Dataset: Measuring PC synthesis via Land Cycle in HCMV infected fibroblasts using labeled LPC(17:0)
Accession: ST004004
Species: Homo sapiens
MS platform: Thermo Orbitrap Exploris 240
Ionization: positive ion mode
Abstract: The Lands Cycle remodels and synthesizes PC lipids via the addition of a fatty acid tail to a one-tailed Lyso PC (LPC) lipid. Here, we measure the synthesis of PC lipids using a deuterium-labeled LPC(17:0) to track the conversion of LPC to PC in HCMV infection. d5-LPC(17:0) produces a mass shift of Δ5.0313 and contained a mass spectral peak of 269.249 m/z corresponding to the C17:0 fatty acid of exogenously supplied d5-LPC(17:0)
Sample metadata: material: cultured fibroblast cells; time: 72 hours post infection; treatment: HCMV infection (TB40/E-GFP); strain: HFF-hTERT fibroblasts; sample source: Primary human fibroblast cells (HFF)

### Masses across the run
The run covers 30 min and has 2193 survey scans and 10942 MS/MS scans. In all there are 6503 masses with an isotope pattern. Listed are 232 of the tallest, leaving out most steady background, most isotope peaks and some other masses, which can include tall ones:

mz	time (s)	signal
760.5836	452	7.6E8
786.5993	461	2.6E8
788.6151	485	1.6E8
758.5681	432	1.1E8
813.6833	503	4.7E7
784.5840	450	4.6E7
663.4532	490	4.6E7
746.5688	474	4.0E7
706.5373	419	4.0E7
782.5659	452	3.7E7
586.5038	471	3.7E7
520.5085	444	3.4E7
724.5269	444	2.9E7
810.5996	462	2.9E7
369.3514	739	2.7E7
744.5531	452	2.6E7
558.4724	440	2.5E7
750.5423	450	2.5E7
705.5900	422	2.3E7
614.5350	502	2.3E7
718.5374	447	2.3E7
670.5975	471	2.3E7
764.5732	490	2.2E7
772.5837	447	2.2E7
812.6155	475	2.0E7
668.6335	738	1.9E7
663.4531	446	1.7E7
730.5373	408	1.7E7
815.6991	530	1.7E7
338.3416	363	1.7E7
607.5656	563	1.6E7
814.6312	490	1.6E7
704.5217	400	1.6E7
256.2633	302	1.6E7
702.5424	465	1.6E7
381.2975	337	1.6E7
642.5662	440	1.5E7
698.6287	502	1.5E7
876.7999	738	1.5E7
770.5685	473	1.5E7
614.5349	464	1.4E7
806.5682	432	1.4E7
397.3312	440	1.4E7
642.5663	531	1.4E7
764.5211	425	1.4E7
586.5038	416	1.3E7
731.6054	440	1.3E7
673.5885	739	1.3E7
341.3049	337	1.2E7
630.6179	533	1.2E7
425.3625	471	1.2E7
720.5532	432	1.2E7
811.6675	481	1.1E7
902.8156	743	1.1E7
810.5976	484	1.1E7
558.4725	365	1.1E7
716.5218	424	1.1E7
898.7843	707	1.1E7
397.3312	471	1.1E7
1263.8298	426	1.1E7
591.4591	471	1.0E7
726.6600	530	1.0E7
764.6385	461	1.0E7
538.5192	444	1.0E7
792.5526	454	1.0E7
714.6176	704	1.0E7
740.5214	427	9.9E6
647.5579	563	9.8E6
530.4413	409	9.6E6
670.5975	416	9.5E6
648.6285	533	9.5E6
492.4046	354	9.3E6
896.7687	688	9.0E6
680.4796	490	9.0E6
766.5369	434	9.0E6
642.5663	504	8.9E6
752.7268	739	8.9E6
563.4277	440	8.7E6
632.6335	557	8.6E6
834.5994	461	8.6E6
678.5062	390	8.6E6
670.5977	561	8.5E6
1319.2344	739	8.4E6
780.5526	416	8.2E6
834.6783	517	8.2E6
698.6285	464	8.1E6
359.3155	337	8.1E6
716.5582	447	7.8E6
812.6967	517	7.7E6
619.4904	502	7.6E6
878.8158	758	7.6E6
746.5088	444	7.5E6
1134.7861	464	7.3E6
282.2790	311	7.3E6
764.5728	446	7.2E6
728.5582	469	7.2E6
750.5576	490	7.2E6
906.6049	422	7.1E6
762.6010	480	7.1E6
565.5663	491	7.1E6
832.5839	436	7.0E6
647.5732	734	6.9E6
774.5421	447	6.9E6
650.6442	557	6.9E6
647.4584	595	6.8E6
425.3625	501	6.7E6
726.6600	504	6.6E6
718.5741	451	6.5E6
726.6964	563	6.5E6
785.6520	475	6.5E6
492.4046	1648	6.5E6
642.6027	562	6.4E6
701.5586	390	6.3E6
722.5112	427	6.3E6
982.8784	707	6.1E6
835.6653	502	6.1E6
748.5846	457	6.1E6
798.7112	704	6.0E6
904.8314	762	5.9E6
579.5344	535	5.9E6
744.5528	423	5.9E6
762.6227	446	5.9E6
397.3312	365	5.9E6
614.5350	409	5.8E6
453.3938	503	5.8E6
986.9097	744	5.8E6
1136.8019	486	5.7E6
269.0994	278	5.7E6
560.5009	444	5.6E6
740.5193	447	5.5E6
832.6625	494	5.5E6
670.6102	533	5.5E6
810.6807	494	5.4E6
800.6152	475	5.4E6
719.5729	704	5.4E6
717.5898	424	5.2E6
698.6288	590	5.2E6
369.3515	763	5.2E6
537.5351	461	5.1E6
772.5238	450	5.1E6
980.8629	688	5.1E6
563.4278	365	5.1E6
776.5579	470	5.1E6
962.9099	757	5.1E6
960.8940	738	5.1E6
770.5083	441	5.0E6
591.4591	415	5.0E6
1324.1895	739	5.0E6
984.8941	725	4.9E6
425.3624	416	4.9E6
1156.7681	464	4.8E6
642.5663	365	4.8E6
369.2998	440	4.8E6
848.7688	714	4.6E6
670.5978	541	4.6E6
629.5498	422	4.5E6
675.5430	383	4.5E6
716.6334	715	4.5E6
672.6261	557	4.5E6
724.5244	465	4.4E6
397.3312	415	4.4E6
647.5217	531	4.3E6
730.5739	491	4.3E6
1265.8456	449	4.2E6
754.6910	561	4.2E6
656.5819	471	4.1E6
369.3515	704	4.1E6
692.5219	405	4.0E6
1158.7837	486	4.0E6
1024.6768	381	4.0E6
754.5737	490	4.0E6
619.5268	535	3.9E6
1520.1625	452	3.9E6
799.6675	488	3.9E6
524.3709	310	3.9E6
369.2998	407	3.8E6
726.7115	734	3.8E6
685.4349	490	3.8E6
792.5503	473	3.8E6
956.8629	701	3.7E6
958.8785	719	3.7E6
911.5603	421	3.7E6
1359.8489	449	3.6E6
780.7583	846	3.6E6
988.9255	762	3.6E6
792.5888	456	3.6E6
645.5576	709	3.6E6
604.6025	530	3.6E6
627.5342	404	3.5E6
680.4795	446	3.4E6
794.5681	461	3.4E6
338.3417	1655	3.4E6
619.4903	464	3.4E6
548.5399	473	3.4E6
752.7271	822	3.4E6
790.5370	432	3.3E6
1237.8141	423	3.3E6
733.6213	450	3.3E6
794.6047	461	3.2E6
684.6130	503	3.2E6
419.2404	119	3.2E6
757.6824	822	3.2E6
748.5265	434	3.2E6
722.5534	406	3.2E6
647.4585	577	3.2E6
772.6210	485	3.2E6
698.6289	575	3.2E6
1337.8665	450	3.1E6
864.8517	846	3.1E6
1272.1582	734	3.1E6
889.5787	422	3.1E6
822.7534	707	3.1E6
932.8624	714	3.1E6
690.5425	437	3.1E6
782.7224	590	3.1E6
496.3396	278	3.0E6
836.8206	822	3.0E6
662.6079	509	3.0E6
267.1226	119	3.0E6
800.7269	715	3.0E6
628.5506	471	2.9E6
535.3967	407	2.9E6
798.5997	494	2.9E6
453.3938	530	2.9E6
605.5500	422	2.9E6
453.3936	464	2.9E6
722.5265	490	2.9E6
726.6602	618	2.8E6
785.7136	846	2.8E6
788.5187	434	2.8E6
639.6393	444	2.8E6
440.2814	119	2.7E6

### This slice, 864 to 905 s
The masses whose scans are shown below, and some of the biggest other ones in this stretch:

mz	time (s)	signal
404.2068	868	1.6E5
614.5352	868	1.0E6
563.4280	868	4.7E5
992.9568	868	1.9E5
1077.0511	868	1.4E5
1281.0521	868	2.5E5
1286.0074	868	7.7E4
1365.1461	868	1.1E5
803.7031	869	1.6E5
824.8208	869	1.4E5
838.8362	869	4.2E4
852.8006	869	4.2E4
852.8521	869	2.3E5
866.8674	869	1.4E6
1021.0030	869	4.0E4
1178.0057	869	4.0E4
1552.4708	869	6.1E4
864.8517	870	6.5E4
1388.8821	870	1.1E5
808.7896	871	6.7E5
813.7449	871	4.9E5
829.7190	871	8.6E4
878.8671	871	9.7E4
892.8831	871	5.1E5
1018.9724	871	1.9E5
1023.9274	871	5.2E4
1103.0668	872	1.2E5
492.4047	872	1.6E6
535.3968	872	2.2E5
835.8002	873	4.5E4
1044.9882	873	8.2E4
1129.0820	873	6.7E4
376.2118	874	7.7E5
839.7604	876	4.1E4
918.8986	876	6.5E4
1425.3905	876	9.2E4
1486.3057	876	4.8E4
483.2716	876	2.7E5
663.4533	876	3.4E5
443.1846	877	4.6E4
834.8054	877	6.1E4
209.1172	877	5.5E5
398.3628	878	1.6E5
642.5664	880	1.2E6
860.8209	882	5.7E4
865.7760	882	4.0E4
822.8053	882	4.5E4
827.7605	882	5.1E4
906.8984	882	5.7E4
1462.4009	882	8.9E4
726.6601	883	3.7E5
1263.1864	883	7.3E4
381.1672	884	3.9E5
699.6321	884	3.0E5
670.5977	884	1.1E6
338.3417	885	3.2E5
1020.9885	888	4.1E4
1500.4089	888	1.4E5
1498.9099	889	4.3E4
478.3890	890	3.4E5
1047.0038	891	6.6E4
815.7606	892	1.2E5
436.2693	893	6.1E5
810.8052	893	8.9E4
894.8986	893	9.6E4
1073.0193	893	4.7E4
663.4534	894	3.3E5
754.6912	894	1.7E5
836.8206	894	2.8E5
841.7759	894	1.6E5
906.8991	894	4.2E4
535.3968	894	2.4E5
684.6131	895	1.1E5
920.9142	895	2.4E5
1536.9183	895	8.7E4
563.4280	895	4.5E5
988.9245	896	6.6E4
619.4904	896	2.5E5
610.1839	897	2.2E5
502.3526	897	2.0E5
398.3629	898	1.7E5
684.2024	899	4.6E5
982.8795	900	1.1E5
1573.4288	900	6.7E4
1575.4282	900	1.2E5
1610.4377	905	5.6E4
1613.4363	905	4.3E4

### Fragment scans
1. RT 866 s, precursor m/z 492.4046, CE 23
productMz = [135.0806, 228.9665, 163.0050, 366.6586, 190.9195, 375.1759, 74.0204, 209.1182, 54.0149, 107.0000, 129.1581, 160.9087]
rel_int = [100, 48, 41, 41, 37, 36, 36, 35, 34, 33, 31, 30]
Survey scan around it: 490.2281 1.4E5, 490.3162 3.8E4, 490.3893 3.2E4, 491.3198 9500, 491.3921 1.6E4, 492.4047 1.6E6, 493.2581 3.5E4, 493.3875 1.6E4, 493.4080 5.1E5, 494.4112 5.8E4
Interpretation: Tentative composition C30H54NO4+. This scan alone may not settle the call. Much of the strong signal is not assigned to this ion.

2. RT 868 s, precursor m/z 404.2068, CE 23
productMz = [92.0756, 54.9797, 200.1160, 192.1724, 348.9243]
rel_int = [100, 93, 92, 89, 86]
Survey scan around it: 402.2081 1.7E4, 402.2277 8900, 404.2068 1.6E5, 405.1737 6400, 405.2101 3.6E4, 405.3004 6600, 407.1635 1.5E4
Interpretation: Tentative composition C22H30NO6+. This scan alone may not settle the call. Much of the strong signal is not assigned to this ion.

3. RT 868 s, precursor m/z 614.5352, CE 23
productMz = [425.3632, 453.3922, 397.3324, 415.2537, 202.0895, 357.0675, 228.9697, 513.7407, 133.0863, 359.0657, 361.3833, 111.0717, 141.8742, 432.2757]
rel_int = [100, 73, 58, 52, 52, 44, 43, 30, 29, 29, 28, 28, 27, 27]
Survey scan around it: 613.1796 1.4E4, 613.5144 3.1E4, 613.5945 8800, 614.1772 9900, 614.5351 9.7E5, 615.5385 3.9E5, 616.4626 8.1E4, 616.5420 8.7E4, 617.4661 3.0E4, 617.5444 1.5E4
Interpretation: C36H72NO6+; most likely C36H68O6 as [M+NH4]+. No structure assigned. Much of the strong signal is not assigned to this ion.

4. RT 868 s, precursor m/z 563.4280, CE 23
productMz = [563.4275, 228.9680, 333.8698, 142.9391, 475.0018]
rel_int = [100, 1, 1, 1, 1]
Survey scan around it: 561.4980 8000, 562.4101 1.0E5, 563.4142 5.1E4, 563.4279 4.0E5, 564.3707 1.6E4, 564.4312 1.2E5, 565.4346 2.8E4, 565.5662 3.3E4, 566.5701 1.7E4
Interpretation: Tentative composition C32H60NaO6+. This scan alone may not settle the call.

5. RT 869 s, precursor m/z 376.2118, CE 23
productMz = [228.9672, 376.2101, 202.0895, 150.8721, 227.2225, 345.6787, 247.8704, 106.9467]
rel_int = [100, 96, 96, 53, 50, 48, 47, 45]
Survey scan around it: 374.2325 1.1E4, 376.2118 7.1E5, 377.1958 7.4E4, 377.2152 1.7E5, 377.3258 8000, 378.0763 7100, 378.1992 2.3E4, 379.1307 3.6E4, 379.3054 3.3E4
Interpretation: Tentative composition C21H30NO5+. This scan alone may not settle the call. Much of the strong signal is not assigned to this ion.

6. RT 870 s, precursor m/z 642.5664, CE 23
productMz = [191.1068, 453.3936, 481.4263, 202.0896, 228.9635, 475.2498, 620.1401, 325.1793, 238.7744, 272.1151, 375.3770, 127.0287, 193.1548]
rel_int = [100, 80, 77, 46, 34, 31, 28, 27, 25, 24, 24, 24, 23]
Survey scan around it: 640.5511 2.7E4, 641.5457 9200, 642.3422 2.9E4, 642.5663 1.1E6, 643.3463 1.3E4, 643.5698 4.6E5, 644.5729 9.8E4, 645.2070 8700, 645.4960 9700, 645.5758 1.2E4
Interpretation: Tentative composition C38H76NO6+.

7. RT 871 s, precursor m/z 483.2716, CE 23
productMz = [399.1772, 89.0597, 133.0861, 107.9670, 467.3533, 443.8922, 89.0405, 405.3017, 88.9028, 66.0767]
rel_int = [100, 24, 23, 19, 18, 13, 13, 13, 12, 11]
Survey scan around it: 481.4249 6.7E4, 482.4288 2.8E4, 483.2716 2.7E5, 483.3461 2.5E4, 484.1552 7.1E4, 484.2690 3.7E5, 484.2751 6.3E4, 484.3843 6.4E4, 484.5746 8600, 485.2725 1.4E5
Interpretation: Tentative formulas, best first: C22H44O9P+ 0.43; C23H44ClO8+ 0.08. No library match.

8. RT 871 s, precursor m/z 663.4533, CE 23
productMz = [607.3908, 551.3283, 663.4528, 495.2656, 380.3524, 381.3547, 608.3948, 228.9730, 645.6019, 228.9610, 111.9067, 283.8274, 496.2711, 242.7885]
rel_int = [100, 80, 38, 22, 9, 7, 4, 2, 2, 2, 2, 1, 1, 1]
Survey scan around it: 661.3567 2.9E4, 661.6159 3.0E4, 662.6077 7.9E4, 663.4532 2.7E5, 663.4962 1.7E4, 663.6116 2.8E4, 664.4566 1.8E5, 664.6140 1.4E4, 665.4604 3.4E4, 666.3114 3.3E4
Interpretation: Likely Tris(2,4-di-tert-butylphenyl)phosphate, CC(C)(C)c1ccc(OP(=O)(Oc2ccc(C(C)(C)C)cc2C(C)(C)C)Oc2ccc(C(C)(C)C)cc2C(C)(C)C)c(C(C)(C)C)c1 (C42H63O4P, [M+H]+). Likely class: Organic phosphoric acids and derivatives.
Chance of each structure for C42H63O4P [M+H]+: 0.78 Tris(2,4-di-tert-butylphenyl)phosphate, CC(C)(C)c1ccc(OP(=O)(Oc2ccc(C(C)(C)C)cc2C(C)(C)C)Oc2ccc(C(C)(C)C)cc2C(C)(C)C)c(C(C)(C)C)c1 | 0.22 other
Peaks: 495.2656: C30H40O4P+ | 551.3283: C34H48O4P+ | 607.3908: C38H56O4P+ (loss of C4H8) | 663.4528: C42H64O4P+ precursor

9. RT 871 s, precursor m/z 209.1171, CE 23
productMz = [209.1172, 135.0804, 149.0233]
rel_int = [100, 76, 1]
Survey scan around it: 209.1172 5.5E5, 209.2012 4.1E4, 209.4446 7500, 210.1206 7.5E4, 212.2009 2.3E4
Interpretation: C12H17O3+; most likely C12H16O3 as [M+H]+. No structure assigned.
Peaks: 135.0804: C9H11O+ (loss of C3H6O2) | 209.1172: C12H17O3+ precursor

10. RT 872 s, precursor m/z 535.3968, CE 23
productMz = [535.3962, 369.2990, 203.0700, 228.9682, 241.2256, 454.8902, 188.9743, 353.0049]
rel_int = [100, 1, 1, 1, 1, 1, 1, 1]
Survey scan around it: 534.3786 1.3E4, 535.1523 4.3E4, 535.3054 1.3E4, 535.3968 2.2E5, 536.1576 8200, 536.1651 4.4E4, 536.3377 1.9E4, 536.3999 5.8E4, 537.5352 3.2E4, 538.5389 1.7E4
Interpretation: Tentative composition C30H56NaO6+.

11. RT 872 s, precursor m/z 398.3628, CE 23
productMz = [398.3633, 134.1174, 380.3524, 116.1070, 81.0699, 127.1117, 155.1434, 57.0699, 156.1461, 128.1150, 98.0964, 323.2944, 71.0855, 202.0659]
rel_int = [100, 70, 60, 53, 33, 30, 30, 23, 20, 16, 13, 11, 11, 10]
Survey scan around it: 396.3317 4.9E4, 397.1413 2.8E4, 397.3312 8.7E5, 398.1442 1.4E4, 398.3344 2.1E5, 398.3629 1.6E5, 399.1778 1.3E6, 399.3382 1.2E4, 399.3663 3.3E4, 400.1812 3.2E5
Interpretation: A weak lead: FA 18:1 amide of diisopropanolamine, C24H47NO3, [M+H]+. The spectrum may be mixed.
Peaks: 57.0699: C4H9+ | 71.0855: C5H11+ | 81.0699: C6H9+ | 98.0964: C6H12N+ | 116.1070: C6H14NO+ | 127.1117: C8H15O+ | 134.1174: C6H16NO2+ | 155.1434: C10H19O+ | 323.2944: C21H39O2+ (loss of C3H9NO) | 380.3524: C24H46NO2+ (loss of H2O) | 398.3633: C24H48NO3+ precursor

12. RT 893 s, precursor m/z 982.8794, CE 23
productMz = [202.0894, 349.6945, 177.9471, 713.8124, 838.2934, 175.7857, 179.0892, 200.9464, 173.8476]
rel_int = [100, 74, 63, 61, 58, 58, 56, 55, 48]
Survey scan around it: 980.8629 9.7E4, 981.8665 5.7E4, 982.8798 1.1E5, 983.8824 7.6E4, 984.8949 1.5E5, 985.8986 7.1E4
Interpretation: Tentative composition C63H116NO6+. Much of the strong signal is not assigned to this ion.

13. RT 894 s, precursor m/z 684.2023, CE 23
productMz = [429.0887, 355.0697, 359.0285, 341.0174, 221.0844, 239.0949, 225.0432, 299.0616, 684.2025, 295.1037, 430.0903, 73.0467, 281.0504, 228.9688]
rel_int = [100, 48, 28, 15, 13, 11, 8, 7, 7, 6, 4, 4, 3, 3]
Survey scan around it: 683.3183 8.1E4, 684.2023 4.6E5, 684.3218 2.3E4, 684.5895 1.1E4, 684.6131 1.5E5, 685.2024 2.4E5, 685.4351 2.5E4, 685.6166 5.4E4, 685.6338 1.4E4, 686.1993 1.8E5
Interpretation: Likely siloxane background ion.

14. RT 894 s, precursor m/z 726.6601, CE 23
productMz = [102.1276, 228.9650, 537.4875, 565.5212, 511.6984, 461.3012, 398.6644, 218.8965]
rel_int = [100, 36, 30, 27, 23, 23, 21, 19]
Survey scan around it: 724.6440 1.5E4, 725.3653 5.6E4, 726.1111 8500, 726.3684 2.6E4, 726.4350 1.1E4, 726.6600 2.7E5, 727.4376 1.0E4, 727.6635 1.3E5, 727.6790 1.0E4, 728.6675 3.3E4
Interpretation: Tentative composition C44H88NO6+.

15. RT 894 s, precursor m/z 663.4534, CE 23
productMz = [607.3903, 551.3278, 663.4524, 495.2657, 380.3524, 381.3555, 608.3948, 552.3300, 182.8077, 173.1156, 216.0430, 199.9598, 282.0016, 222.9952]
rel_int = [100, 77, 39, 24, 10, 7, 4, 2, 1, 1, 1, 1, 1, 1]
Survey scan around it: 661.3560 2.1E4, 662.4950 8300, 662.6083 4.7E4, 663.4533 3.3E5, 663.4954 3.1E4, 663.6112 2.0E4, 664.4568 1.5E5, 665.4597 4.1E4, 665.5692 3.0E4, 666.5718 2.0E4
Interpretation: Likely Tris(2,4-di-tert-butylphenyl)phosphate, CC(C)(C)c1ccc(OP(=O)(Oc2ccc(C(C)(C)C)cc2C(C)(C)C)Oc2ccc(C(C)(C)C)cc2C(C)(C)C)c(C(C)(C)C)c1 (C42H63O4P, [M+H]+). Likely class: Organic phosphoric acids and derivatives.
Chance of each structure for C42H63O4P [M+H]+: 0.78 Tris(2,4-di-tert-butylphenyl)phosphate, CC(C)(C)c1ccc(OP(=O)(Oc2ccc(C(C)(C)C)cc2C(C)(C)C)Oc2ccc(C(C)(C)C)cc2C(C)(C)C)c(C(C)(C)C)c1 | 0.22 other
Peaks: 495.2657: C30H40O4P+ | 551.3278: C34H48O4P+ | 607.3903: C38H56O4P+ (loss of C4H8) | 663.4524: C42H64O4P+ precursor

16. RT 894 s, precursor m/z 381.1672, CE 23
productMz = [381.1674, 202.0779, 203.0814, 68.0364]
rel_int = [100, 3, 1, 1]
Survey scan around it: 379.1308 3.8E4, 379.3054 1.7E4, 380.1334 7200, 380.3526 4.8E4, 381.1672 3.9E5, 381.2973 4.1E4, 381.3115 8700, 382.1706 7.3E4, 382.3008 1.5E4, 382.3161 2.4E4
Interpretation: Tentative composition C21H26NaO5+. This ion alone may not settle the call.
Peaks: 202.0779: C16H10+• | 381.1674: C21H26NaO5+ precursor

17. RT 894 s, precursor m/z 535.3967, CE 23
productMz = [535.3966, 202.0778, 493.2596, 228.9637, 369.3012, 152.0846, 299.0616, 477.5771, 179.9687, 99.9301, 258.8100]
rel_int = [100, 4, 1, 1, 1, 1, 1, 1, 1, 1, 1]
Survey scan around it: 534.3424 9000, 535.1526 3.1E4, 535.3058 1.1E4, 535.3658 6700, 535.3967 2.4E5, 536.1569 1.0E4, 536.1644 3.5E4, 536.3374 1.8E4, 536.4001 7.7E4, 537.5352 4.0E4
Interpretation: Tentative composition C30H56NaO6+. This ion alone may not settle the call.

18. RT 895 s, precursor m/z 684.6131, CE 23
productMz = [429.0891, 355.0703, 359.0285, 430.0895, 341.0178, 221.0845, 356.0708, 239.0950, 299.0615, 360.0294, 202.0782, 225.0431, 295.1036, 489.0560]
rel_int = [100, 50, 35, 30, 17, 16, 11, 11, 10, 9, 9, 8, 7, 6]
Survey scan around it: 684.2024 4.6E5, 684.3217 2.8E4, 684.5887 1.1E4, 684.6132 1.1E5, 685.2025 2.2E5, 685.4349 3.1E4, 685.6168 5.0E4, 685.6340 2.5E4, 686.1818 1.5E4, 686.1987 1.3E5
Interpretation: Likely siloxane background ion. The spectrum may be mixed.

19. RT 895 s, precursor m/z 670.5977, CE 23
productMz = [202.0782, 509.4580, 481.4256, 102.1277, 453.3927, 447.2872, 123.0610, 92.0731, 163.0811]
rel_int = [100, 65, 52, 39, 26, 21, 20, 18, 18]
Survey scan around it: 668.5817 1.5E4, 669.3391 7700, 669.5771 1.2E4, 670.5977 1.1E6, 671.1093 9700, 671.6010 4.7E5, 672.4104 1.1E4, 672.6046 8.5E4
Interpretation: The ion is C40H80NO6+.

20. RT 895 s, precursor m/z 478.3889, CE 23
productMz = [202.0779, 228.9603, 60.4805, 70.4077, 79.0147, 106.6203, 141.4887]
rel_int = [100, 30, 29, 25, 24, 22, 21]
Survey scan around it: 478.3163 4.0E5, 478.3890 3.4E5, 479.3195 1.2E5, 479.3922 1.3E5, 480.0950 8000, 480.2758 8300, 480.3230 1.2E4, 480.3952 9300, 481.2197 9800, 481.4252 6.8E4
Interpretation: Tentative composition C29H52NO4+. Much of the strong signal is not assigned to this ion. The spectrum may be mixed.

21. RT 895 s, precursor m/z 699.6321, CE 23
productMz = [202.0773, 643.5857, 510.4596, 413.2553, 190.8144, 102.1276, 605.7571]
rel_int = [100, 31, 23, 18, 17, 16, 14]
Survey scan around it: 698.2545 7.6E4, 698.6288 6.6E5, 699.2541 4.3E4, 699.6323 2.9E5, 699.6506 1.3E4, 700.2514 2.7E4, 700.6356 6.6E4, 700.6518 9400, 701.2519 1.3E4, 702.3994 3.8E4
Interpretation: The ion is C42H84NO6+. What was isolated is the M+1 isotope of that ion.

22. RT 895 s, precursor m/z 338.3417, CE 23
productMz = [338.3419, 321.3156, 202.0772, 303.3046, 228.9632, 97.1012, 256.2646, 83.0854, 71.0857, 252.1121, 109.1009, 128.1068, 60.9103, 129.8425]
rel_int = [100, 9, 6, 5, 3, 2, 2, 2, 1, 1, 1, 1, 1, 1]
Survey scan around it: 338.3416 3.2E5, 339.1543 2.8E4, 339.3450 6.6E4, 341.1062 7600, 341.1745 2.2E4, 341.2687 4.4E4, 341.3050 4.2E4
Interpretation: A weak lead: FA 22:1 amide, C22H43NO, [M+H]+.
Peaks: 71.0857: C5H11+ | 83.0854: C6H11+ | 97.1012: C7H13+ | 109.1009: C8H13+ | 128.1068: C7H14NO+ | 303.3046: C22H39+ (loss of H2O + NH3) | 321.3156: C22H41O+ (loss of NH3) | 338.3419: C22H44NO+ precursor

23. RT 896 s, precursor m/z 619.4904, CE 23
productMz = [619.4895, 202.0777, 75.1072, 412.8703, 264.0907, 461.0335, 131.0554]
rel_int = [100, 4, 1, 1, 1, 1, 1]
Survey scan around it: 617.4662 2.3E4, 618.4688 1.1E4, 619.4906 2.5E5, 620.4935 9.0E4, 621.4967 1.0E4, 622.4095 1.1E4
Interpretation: Tentative composition C36H68NaO6+. This ion alone may not settle the call.

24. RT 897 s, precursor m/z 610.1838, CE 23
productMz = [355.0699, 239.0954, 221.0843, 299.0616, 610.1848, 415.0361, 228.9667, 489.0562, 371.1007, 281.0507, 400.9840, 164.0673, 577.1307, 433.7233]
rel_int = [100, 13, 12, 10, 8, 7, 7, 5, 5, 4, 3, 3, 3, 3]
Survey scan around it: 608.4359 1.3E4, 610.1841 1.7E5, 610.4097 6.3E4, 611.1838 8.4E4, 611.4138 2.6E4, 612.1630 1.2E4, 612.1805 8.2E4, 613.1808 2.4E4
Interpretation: Likely siloxane background ion.

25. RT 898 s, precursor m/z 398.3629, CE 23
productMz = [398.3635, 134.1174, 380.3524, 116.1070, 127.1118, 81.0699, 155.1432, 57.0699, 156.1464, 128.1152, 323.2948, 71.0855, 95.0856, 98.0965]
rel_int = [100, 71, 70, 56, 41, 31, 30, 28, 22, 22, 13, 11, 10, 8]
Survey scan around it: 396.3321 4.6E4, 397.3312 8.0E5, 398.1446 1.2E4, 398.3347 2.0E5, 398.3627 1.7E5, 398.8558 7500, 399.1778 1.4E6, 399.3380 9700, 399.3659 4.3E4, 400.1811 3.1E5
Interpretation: A weak lead: FA 18:1 amide of diisopropanolamine, C24H47NO3, [M+H]+. The spectrum may be mixed.
Peaks: 57.0699: C4H9+ | 71.0855: C5H11+ | 81.0699: C6H9+ | 95.0856: C7H11+ | 98.0965: C6H12N+ | 116.1070: C6H14NO+ | 127.1118: C8H15O+ | 134.1174: C6H16NO2+ | 155.1432: C10H19O+ | 323.2948: C21H39O2+ (loss of C3H9NO) | 380.3524: C24H46NO2+ (loss of H2O) | 398.3635: C24H48NO3+ precursor

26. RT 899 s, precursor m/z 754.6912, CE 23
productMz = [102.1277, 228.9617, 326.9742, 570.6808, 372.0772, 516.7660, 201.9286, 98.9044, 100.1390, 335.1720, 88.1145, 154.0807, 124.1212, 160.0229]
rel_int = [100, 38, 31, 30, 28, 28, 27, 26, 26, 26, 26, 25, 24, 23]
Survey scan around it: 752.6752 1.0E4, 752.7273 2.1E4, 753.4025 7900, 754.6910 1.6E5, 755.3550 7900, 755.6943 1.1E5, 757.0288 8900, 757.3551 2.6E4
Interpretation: Tentative composition C46H92NO6+. Much of the strong signal is not assigned to this ion.

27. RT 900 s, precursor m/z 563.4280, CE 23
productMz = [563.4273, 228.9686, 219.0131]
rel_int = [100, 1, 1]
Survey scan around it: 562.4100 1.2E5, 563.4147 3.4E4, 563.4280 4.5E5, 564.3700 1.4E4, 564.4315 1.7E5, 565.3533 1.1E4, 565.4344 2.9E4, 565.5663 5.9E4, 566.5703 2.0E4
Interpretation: Tentative composition C32H60NaO6+. This scan alone may not settle the call.

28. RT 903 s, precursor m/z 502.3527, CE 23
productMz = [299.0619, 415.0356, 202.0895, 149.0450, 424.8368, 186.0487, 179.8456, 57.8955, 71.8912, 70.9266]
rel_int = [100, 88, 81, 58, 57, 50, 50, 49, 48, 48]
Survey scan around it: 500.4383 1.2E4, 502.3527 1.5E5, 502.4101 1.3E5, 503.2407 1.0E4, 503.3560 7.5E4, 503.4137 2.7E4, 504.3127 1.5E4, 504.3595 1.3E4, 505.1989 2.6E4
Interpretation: Likely siloxane background ion. This scan alone may not settle the call.

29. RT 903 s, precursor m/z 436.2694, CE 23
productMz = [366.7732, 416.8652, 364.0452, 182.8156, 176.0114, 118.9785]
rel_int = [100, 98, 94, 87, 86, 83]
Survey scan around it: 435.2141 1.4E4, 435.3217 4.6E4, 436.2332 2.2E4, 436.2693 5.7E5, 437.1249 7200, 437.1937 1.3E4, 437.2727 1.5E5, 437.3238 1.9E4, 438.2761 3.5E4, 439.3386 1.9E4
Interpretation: Tentative composition C24H38NO6+. This scan alone may not settle the call. Much of the strong signal is not assigned to this ion.

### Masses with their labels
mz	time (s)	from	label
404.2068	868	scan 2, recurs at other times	tentatively C22H30NO6+ (the spectrum may be mixed) (perhaps background, or a peak's tail)
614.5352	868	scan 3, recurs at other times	probably C36H68O6 [M+NH4]+ (the spectrum may be mixed) (perhaps background, or a peak's tail)
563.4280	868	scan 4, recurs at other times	tentatively C32H60NaO6+ (perhaps background, or a peak's tail)
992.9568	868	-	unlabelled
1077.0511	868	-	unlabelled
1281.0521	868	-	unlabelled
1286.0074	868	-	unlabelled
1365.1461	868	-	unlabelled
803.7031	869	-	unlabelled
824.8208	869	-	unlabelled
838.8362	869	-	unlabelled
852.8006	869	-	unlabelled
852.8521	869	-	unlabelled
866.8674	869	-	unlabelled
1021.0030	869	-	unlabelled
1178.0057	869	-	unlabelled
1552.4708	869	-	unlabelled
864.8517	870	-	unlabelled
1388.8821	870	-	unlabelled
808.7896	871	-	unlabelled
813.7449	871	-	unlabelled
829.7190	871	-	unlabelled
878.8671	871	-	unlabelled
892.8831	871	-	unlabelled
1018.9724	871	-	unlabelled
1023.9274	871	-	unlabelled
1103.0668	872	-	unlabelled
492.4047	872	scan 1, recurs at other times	tentatively C30H54NO4+ (the spectrum may be mixed) (perhaps background, or a peak's tail)
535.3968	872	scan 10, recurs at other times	tentatively C30H56NaO6+ (perhaps background, or a peak's tail)
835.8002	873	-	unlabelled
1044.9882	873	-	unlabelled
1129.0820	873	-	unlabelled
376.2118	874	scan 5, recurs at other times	tentatively C21H30NO5+ (the spectrum may be mixed) (perhaps background, or a peak's tail)
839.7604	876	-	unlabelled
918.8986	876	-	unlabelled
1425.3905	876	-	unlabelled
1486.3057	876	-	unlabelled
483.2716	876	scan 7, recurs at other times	unlabelled (perhaps background, or a peak's tail)
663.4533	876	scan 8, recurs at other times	likely Tris(2,4-di-tert-butylphenyl)phosphate, C42H63O4P [M+H]+, usually a lab contaminant (perhaps background, or a peak's tail)
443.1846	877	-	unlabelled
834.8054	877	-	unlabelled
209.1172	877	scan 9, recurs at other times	probably C12H16O3 [M+H]+ (perhaps background, or a peak's tail)
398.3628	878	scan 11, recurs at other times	tentatively FA 18:1 amide of diisopropanolamine, C24H47NO3 [M+H]+ (the spectrum may be mixed), usually a lab contaminant (perhaps background, or a peak's tail)
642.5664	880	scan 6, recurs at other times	tentatively C38H76NO6+ (perhaps background, or a peak's tail)
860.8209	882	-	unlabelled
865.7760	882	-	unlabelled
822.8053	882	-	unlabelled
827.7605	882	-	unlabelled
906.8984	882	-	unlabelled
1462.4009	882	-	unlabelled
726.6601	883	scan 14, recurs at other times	tentatively C44H88NO6+ (perhaps background, or a peak's tail)
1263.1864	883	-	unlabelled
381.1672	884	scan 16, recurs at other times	tentatively C21H26NaO5+ (perhaps background, or a peak's tail)
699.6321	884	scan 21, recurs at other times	perhaps an isotope peak of C42H84NO6+ (perhaps background, or a peak's tail)
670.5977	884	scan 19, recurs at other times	probably C40H80NO6+ (perhaps background, or a peak's tail)
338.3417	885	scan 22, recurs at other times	tentatively FA 22:1 amide, C22H43NO [M+H]+, usually a lab contaminant (perhaps background, or a peak's tail)
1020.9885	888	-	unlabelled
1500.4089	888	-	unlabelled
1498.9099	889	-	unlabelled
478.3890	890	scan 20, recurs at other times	tentatively C29H52NO4+ (the spectrum may be mixed) (perhaps background, or a peak's tail)
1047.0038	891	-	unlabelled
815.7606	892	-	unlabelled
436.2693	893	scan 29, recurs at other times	tentatively C24H38NO6+ (the spectrum may be mixed) (perhaps background, or a peak's tail)
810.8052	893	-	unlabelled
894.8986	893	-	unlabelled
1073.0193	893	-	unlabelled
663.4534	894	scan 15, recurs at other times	likely Tris(2,4-di-tert-butylphenyl)phosphate, C42H63O4P [M+H]+, usually a lab contaminant (perhaps background, or a peak's tail)
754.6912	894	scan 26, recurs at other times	tentatively C46H92NO6+ (the spectrum may be mixed) (perhaps background, or a peak's tail)
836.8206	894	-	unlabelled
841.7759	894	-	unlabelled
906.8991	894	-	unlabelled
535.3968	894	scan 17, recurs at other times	tentatively C30H56NaO6+ (perhaps background, or a peak's tail)
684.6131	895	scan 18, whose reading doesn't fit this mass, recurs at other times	unlabelled (perhaps background, or a peak's tail)
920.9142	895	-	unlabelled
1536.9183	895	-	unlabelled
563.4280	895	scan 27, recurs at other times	tentatively C32H60NaO6+ (perhaps background, or a peak's tail)
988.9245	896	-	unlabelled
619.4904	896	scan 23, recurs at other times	tentatively C36H68NaO6+ (perhaps background, or a peak's tail)
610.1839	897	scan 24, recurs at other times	probably a siloxane background ion (perhaps background, or a peak's tail)
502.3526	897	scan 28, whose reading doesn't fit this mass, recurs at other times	unlabelled (perhaps background, or a peak's tail)
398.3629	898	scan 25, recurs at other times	tentatively FA 18:1 amide of diisopropanolamine, C24H47NO3 [M+H]+ (the spectrum may be mixed), usually a lab contaminant (perhaps background, or a peak's tail)
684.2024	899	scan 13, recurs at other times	probably a siloxane background ion (perhaps background, or a peak's tail)
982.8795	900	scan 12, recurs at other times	tentatively C63H116NO6+ (the spectrum may be mixed) (perhaps background, or a peak's tail)
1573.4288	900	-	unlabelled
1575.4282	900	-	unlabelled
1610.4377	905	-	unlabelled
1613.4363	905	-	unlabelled